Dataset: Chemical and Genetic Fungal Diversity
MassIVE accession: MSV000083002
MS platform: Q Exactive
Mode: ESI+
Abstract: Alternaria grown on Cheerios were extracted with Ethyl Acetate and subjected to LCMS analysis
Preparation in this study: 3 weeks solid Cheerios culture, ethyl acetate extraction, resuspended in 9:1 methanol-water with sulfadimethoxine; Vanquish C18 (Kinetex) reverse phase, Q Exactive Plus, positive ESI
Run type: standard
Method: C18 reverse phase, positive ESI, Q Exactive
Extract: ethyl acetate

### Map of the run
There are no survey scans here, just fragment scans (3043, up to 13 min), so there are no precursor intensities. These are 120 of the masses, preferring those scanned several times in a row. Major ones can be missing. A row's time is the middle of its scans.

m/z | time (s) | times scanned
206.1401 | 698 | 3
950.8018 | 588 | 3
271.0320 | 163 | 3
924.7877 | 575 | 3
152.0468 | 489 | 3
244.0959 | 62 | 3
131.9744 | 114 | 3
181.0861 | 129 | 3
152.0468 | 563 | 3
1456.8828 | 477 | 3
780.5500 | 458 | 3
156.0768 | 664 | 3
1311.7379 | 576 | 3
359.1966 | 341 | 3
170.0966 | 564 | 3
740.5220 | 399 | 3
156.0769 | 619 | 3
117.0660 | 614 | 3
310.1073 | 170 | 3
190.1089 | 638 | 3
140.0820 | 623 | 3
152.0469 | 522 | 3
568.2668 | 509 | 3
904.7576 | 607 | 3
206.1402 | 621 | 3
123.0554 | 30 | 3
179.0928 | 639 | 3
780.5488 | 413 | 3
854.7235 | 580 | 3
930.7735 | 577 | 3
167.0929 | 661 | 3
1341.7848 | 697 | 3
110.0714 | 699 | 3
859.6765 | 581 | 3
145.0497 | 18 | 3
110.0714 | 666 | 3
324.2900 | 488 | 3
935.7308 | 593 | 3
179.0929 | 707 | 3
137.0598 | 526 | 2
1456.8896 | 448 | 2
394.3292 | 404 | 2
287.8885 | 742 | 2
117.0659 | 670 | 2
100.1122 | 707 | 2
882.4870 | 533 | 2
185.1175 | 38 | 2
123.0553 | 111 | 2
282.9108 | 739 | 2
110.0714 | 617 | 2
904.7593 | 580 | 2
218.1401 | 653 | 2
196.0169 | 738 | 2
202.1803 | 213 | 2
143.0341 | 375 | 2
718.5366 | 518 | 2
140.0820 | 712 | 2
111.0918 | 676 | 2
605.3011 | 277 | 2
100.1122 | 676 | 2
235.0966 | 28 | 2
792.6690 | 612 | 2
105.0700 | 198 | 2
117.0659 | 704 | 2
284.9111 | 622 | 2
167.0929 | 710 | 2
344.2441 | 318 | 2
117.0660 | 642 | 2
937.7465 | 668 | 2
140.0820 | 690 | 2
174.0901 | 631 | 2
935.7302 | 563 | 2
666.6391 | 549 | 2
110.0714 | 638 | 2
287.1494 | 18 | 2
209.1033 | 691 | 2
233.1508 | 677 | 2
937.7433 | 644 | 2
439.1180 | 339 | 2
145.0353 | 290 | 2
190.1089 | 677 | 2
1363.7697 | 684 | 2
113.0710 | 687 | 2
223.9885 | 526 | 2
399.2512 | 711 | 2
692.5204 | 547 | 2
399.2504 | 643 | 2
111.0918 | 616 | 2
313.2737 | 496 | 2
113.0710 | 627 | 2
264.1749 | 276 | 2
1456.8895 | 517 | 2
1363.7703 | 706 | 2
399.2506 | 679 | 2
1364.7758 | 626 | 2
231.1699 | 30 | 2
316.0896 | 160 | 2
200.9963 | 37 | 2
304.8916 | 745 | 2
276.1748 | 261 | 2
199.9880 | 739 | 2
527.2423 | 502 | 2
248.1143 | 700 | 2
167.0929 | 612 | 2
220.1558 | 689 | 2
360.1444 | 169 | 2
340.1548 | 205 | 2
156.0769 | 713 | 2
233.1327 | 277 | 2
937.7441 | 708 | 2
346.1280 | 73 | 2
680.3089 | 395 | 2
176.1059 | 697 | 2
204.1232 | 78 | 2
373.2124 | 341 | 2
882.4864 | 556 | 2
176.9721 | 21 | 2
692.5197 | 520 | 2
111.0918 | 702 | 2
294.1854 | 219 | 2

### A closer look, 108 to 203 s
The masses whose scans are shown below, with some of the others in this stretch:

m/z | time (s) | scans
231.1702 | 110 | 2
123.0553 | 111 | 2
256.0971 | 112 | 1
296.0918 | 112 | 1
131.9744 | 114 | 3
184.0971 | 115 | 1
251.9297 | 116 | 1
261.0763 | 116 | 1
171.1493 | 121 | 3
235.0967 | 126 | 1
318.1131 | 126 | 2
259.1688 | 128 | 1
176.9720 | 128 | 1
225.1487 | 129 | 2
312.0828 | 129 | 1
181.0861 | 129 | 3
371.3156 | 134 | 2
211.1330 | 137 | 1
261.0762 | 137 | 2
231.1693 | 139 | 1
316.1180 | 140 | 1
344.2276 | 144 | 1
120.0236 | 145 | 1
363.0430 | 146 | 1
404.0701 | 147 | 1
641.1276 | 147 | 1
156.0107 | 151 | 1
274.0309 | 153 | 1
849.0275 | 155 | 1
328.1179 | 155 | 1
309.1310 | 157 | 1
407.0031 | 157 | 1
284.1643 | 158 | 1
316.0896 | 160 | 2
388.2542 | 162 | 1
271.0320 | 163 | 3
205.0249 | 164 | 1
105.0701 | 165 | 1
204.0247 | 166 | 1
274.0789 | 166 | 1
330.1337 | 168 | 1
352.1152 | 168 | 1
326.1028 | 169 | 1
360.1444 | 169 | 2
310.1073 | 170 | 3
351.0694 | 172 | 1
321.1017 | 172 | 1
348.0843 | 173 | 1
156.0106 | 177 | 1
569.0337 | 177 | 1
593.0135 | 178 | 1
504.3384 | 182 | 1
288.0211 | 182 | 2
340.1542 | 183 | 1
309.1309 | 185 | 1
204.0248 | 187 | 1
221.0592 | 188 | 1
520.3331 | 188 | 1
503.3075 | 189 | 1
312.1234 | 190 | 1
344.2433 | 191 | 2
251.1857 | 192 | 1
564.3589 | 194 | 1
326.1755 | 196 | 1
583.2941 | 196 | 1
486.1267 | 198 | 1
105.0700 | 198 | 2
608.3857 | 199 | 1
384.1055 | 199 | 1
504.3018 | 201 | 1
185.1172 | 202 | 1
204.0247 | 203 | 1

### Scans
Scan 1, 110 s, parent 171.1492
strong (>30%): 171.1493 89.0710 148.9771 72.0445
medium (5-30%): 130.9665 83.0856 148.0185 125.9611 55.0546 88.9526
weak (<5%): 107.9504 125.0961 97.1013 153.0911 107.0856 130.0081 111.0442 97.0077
Composition C9H19N2O+; not identified further.
Ranked candidates for C9H18N2O [M+H]+: 0.18 3-Cyclohexyl-1,1-dimethylurea, CN(C)C(=O)NC1CCCCC1; 0.82 not listed
Annotated peaks: 171.1493 = precursor; 125.0961 = C8H13O+ loss of CH6N2; 107.0856 = C8H11+; 97.1013 = C7H13+ loss of C2H6N2O; 89.0710 = C3H9N2O+ loss of C6H10; 83.0856 = C6H11+ loss of C3H8N2O; 72.0445 = C3H6NO+ loss of C6H13N; 55.0546 = C4H7+ loss of C5H12N2O

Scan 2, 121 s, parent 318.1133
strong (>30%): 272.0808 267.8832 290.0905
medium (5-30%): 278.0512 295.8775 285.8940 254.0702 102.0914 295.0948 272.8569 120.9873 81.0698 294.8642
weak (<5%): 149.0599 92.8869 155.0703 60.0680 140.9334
Small ions: 102.0914 C5H12NO+, 81.0698 C6H9+. No formula scored well. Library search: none.

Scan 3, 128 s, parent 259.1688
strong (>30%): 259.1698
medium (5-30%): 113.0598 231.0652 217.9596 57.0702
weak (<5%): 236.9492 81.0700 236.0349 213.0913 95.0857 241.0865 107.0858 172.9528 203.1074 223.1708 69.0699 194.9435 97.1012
Small ions: 113.0598 C6H9O2+, 107.0858 C8H11+, 97.1012 C7H13+, 95.0857 C7H11+, 81.0700 C6H9+, 69.0699 C5H9+, 57.0702 C4H9+. No formula scored well. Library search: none.

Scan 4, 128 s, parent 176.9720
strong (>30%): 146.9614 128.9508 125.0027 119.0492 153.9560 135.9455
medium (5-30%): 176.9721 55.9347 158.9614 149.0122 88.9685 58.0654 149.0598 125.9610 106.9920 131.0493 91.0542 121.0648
Probably not a sample metabolite as such: iron adduct ion, FeC3H7NO4+.

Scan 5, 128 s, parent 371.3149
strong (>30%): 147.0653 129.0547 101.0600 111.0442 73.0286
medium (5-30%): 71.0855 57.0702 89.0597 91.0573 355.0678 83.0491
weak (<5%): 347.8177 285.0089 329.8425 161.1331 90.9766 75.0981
C22H42O4, [M+H]+: Di(2-ethylhexyl) adipate or an isomer (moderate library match). CCCCC(CC)COC(=O)CCCCC(=O)OCC(CC)CCCC.
Annotated peaks: 147.0653 = C6H11O4+; 129.0547 = C6H9O3+; 111.0442 = C6H7O2+; 101.0600 = C5H9O2+; 71.0855 = C5H11+; 57.0702 = C4H9+

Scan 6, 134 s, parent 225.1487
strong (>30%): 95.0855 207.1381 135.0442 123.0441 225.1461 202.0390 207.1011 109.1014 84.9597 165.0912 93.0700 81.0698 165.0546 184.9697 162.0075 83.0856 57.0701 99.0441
Likely formula C13H20O3 ([M+H]+, ion C13H21O3+).
Annotated peaks: 225.1461 = precursor; 207.1381 = C13H19O2+ loss of H2O; 165.0912 = C10H13O2+ loss of C3H8O; 123.0441 = C7H7O2+ loss of C6H14O; 109.1014 = C8H13+ loss of C5H8O3; 99.0441 = C5H7O2+ loss of C8H14O; 95.0855 = C7H11+ loss of C6H10O3; 93.0700 = C7H9+ loss of C6H12O3; 83.0856 = C6H11+ loss of C7H10O3; 81.0698 = C6H9+ loss of C7H12O3; 57.0701 = C4H9+ loss of C9H12O3

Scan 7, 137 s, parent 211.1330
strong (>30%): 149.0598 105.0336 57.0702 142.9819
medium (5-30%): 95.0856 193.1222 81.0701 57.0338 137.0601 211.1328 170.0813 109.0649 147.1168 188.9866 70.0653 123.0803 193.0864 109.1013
Precursor ion composition C12H19O3+; no structure assigned.
Annotated peaks: 211.1328 = precursor; 193.1222 = C12H17O2+ loss of H2O; 149.0598 = C9H9O2+; 147.1168 = C11H15+ loss of CH2O2 + H2O; 137.0601 = C8H9O2+ loss of C4H10O; 123.0803 = C8H11O+ loss of C4H8O2; 109.1013 = C8H13+ loss of C4H6O3; 109.0649 = C7H9O+ loss of C5H10O2; 105.0336 = C7H5O+; 95.0856 = C7H11+ loss of C5H8O3; 81.0701 = C6H9+ loss of C6H10O3; 57.0702 = C4H9+ loss of C8H10O3; 57.0338 = C3H5O+ loss of C9H14O2

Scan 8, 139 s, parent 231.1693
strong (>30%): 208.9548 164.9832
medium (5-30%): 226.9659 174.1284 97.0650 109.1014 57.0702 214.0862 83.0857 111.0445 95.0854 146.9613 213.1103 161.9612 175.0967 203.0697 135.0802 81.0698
Small ions: 109.1014 C8H13+, 97.0650 C6H9O+, 95.0854 C7H11+, 83.0857 C6H11+, 81.0698 C6H9+, 57.0702 C4H9+. No formula scored well. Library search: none.

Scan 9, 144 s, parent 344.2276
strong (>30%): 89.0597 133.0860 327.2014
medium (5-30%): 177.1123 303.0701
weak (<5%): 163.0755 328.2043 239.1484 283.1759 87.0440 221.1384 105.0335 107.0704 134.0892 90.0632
heptaethylene glycol, OCCOCCOCCOCCOCCOCCOCCO; C14H30O8, [M+NH4]+. No standard was run.
Ranked candidates for C14H30O8 [M+NH4]+: 0.96 heptaethylene glycol, OCCOCCOCCOCCOCCOCCOCCO; 0.04 not listed
Annotated peaks: 327.2014 = C14H31O8+ loss of NH3; 177.1123 = C8H17O4+ (*CCOCCOCCOCCO); 163.0755 = C10H11O2+; 133.0860 = C6H13O3+ (*CCOCCOCCO); 89.0597 = C4H9O2+ (*CCOCCO)

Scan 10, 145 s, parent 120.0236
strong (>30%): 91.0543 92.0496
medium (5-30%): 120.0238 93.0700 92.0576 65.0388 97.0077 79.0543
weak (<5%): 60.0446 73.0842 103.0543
No formula scored well. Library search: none.

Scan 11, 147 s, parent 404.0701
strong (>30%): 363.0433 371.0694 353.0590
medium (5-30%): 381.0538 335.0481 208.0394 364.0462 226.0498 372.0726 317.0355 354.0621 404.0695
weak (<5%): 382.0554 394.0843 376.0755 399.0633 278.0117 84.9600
Formula candidates: C20H16ClFNO5+ 0.10. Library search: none.

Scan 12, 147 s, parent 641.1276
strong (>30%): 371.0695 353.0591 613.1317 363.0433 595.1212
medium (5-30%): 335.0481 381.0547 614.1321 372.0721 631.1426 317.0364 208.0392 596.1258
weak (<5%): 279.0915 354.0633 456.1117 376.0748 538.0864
Neutral losses: CO to 613.1317, CH2O2 to 595.1212. No formula scored well. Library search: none.

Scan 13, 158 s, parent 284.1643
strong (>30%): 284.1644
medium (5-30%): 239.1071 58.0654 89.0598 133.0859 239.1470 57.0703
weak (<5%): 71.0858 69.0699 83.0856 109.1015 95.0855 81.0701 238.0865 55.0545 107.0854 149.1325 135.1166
Likely formula C18H21NO2 ([M+H]+, ion C18H22NO2+).
Annotated peaks: 284.1644 = precursor; 239.1071 = C16H15O2+ loss of C2H7N; 149.1325 = C11H17+ loss of C7H5NO2; 135.1166 = C10H15+ loss of C8H7NO2; 109.1015 = C8H13+ loss of C10H9NO2; 107.0854 = C8H11+ loss of C10H11NO2; 95.0855 = C7H11+ loss of C11H11NO2; 83.0856 = C6H11+; 81.0701 = C6H9+; 71.0858 = C5H11+; 69.0699 = C5H9+; 58.0654 = C3H8N+; 57.0703 = C4H9+; 55.0545 = C4H7+

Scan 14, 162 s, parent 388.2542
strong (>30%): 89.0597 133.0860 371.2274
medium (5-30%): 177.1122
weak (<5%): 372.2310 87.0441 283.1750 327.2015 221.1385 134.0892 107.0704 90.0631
Octaethylene glycol, OCCOCCOCCOCCOCCOCCOCCOCCO; C16H34O9, [M+NH4]+. No standard was run. Likely class: Organooxygen compounds.
Ranked candidates for C16H34O9 [M+NH4]+: 0.91 Octaethylene glycol, OCCOCCOCCOCCOCCOCCOCCOCCO; 0.09 not listed
Annotated peaks: 371.2274 = C16H35O9+ loss of NH3; 177.1122 = C8H17O4+ (*CCOCCOCCOCCO); 133.0860 = C6H13O3+ (*CCOCCOCCO); 89.0597 = C4H9O2+ (*CCOCCO); 87.0441 = C4H7O2+

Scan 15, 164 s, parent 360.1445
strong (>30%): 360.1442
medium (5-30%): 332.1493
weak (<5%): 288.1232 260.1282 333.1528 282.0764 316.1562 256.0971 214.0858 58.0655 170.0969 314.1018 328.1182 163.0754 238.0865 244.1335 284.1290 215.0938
Composition C19H22NO6+; not identified further.
Annotated peaks: 360.1442 = precursor; 332.1493 = C18H22NO5+ loss of CO; 328.1182 = C18H18NO5+ loss of CH4O; 314.1018 = C17H16NO5+ loss of C2H6O; 288.1232 = C16H18NO4+ loss of C3H4O2; 282.0764 = C16H12NO4+; 260.1282 = C15H18NO3+ loss of C4H4O3; 256.0971 = C15H14NO3+ loss of C4H8O3; 214.0858 = C13H12NO2+ loss of C6H10O4; 170.0969 = C12H12N+ loss of C7H10O6; 58.0655 = C3H8N+

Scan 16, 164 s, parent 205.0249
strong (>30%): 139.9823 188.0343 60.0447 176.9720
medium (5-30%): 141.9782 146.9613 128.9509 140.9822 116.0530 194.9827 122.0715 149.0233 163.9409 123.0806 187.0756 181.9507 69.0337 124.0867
Small ions: 69.0337 C4H5O+. No formula scored well. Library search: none.

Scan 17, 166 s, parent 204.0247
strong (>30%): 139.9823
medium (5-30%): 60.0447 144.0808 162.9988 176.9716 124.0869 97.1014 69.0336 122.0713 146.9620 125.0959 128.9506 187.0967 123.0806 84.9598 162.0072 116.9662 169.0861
No formula scored well. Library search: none.

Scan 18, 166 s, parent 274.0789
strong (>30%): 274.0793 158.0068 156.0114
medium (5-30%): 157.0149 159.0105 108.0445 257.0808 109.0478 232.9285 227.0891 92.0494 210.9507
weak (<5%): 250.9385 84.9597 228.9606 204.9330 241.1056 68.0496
Small ions: 108.0445 C6H6NO+, 92.0494 C6H6N+. No formula scored well. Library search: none.

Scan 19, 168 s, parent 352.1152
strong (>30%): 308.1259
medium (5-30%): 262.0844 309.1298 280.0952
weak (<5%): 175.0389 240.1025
Best ion formula, uncertain: C18H19NNaO5+. Another ion of the same compound would help confirm this.
Annotated peaks: 308.1259 = C17H19NNaO3+ loss of CO2; 280.0952 = C15H15NNaO3+ loss of C3H4O2; 262.0844 = C15H13NNaO2+ loss of C3H6O3

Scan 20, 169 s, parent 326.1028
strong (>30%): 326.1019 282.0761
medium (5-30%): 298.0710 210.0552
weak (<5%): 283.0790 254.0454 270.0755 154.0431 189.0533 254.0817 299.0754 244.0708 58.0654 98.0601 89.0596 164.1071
Composition C18H16NO5+; not identified further.
Annotated peaks: 326.1019 = precursor; 298.0710 = C16H12NO5+ loss of C2H4; 282.0761 = C16H12NO4+ loss of C2H4O; 270.0755 = C15H12NO4+ loss of C3H4O; 254.0817 = C15H12NO3+ loss of C3H4O2; 254.0454 = C14H8NO4+ loss of C4H8O; 210.0552 = C13H8NO2+ loss of C5H8O3

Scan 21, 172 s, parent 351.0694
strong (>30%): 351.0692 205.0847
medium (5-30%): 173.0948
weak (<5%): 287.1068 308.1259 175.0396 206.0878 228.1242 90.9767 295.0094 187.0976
No formula scored well. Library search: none.

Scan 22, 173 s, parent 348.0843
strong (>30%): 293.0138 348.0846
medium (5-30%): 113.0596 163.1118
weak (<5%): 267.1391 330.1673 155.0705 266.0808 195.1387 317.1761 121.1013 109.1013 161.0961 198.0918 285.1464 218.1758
Composition C18H15NNaO5+; not identified further. Another ion of the same compound would help confirm this.

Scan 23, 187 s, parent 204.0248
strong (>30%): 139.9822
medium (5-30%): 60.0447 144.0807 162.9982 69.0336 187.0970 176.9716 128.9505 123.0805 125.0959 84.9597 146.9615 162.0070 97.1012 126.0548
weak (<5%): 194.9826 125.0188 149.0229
No formula scored well. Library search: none.

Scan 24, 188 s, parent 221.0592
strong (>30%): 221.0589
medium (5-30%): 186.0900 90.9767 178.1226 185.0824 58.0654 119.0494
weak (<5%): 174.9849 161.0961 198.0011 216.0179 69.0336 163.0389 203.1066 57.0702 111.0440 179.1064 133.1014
Best ion formula, uncertain: C10H10ClN4+. The call may need more than this one scan.

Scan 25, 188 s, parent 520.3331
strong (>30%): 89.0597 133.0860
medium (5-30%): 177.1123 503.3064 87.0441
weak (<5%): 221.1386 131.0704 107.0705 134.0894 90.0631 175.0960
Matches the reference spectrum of undecaethylene glycol. Formula C22H46O12, ion [M+NH4]+, structure OCCOCCOCCOCCOCCOCCOCCOCCOCCOCCOCCO.
Annotated peaks: 503.3064 = C22H47O12+ loss of NH3; 221.1386 = C10H21O5+ (*CCOCCOCCOCCOCCO); 177.1123 = C8H17O4+ (*CCOCCOCCOCCO); 175.0960 = C8H15O4+; 133.0860 = C6H13O3+ (*CCOCCOCCO); 131.0704 = C6H11O3+; 89.0597 = C4H9O2+ (*CCOCCO); 87.0441 = C4H7O2+

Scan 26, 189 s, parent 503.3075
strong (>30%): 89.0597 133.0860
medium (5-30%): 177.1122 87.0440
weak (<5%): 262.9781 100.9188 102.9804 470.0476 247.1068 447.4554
Appears at about the same time as scan 25, and the two masses fit one molecule, C22H46O12, as [M+NH4]+ there and [M+H]+ here. undecaethylene glycol, OCCOCCOCCOCCOCCOCCOCCOCCOCCOCCOCCO; C22H46O12, [M+H]+. No standard was run.
Ranked candidates for C22H46O12 [M+H]+: 0.94 undecaethylene glycol, OCCOCCOCCOCCOCCOCCOCCOCCOCCOCCOCCO; 0.06 not listed
Annotated peaks: 177.1122 = C8H17O4+ (*CCOCCOCCOCCO); 133.0860 = C6H13O3+ (*CCOCCOCCO); 89.0597 = C4H9O2+ (*CCOCCO); 87.0440 = C4H7O2+

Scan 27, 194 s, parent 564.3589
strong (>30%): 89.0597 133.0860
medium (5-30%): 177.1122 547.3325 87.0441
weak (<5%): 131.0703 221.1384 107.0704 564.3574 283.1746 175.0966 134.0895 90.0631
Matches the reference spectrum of dodecaethylene glycol. Formula C24H50O13, ion [M+NH4]+, structure OCCOCCOCCOCCOCCOCCOCCOCCOCCOCCOCCOCCO. A positional isomer or stereoisomer could give the same spectrum.
Annotated peaks: 564.3574 = precursor; 547.3325 = C24H51O13+ loss of NH3; 221.1384 = C10H21O5+ (*CCOCCOCCOCCOCCO); 177.1122 = C8H17O4+ (*CCOCCOCCOCCO); 175.0966 = C8H15O4+; 133.0860 = C6H13O3+ (*CCOCCOCCO); 131.0703 = C6H11O3+; 89.0597 = C4H9O2+ (*CCOCCO); 87.0441 = C4H7O2+

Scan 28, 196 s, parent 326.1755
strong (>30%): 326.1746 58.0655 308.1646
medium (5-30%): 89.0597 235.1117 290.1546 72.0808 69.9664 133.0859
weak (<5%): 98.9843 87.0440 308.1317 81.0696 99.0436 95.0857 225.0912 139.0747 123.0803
Likely formula C20H23NO3 ([M+H]+, ion C20H24NO3+).
Annotated peaks: 326.1746 = precursor; 308.1646 = C20H22NO2+ loss of H2O; 290.1546 = C20H20NO+ loss of 2 H2O; 235.1117 = C17H15O+ loss of C3H9NO2; 225.0912 = C15H13O2+ loss of C5H11NO; 139.0747 = C8H11O2+ loss of C12H13NO; 123.0803 = C8H11O+; 99.0436 = C5H7O2+; 95.0857 = C7H11+; 87.0440 = C4H7O2+; 81.0696 = C6H9+; 72.0808 = C4H10N+; 58.0655 = C3H8N+

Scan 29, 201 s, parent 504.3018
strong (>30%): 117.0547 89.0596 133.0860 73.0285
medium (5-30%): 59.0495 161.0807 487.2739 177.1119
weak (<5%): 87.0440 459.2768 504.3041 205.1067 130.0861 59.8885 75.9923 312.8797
[M+NH4]+ of C21H42O12, probably COC(=O)COCCOCCOCCOCCOCCOCCOCCOCCOCCO.
Ranked candidates for C21H42O12 [M+NH4]+: 0.77 COC(=O)COCCOCCOCCOCCOCCOCCOCCOCCOCCO; 0.23 not listed
Annotated peaks: 504.3041 = precursor; 487.2739 = C21H43O12+ loss of NH3; 177.1119 = C8H17O4+ (*CCOCCOCCOCCO); 161.0807 = C7H13O4+; 133.0860 = C6H13O3+ (*CCOCCOCCO); 117.0547 = C5H9O3+; 89.0596 = C4H9O2+ (*CCOCCO); 87.0440 = C4H7O2+; 73.0285 = C3H5O2+; 59.0495 = C3H7O+

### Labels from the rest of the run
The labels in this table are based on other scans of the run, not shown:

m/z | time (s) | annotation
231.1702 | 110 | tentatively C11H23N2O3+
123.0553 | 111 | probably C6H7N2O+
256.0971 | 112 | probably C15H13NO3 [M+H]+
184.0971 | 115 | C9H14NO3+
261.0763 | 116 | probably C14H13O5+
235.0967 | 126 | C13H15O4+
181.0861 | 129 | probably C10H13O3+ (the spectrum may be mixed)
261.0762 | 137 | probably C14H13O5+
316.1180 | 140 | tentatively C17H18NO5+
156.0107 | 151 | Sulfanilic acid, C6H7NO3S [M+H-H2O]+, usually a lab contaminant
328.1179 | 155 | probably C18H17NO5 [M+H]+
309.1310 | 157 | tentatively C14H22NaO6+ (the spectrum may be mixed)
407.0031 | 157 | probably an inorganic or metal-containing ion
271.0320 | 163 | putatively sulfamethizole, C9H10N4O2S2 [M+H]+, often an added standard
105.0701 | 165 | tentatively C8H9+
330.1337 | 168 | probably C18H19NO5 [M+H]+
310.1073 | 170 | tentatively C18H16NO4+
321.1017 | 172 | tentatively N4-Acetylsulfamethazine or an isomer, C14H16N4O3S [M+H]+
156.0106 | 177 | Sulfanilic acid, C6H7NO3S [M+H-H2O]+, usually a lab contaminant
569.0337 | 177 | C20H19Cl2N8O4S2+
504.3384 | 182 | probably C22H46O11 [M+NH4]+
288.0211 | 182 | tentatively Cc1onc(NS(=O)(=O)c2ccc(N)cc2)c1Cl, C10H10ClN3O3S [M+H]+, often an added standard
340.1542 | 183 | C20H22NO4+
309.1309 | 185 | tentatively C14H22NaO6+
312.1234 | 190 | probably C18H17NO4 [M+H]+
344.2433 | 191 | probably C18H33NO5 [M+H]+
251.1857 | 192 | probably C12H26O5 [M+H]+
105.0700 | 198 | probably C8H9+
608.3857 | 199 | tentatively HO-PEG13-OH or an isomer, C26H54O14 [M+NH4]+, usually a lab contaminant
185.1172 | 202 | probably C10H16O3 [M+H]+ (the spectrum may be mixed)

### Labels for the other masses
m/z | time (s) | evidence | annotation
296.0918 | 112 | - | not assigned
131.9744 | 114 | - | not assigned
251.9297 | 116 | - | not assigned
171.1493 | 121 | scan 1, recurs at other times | C9H19N2O+ (perhaps background, or a peak's tail)
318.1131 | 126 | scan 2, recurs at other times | not assigned (perhaps background, or a peak's tail)
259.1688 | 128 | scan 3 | not assigned
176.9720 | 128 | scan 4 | probably an iron adduct ion
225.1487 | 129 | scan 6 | probably C13H20O3 [M+H]+
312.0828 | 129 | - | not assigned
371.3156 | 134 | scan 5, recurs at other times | tentatively Di(2-ethylhexyl) adipate or an isomer, C22H42O4 [M+H]+, usually a lab contaminant (perhaps background, or a peak's tail)
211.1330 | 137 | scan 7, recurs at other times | C12H19O3+ (perhaps background, or a peak's tail)
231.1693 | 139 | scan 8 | not assigned
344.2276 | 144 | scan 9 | heptaethylene glycol, C14H30O8 [M+NH4]+, usually a lab contaminant
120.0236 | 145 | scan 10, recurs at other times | not assigned (perhaps background, or a peak's tail)
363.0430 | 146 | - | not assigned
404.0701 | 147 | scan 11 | not assigned
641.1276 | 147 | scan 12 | not assigned
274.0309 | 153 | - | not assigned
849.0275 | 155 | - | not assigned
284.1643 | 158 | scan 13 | probably C18H21NO2 [M+H]+
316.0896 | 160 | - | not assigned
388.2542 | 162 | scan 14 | Octaethylene glycol, C16H34O9 [M+NH4]+, usually a lab contaminant
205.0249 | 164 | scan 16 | not assigned
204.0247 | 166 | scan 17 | not assigned
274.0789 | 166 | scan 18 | not assigned
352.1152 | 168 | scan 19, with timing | probably [M+Na]+ of the molecule that gives 330.1337 (C18H19NO5)
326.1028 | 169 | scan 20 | C18H16NO5+
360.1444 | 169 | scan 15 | C19H22NO6+
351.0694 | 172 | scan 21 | not assigned
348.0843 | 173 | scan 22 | probably C18H15NNaO5+
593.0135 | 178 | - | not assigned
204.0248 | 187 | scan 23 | not assigned
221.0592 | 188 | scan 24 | tentatively C10H10ClN4+
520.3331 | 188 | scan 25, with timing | probably [M+NH4]+ of the molecule that gives 503.3075 (undecaethylene glycol), usually a lab contaminant
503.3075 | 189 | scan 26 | undecaethylene glycol, C22H46O12 [M+H]+, usually a lab contaminant
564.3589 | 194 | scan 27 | putatively dodecaethylene glycol, C24H50O13 [M+NH4]+, usually a lab contaminant
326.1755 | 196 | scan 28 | probably C20H23NO3 [M+H]+
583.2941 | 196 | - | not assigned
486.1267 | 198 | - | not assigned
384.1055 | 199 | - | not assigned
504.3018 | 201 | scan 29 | likely COC(=O)COCCOCCOCCOCCOCCOCCOCCOCCOCCO, C21H42O12 [M+NH4]+, usually a lab contaminant
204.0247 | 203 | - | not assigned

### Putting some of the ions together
- At 168 s, 2 masses probably come from one molecule, C18H19NO5: 330.1337 [M+H]+ and 352.1152 [M+Na]+.
- At 189 s, 2 masses probably come from one molecule, undecaethylene glycol (C22H46O12), usually a lab contaminant: 503.3075 [M+H]+ and 520.3331 [M+NH4]+.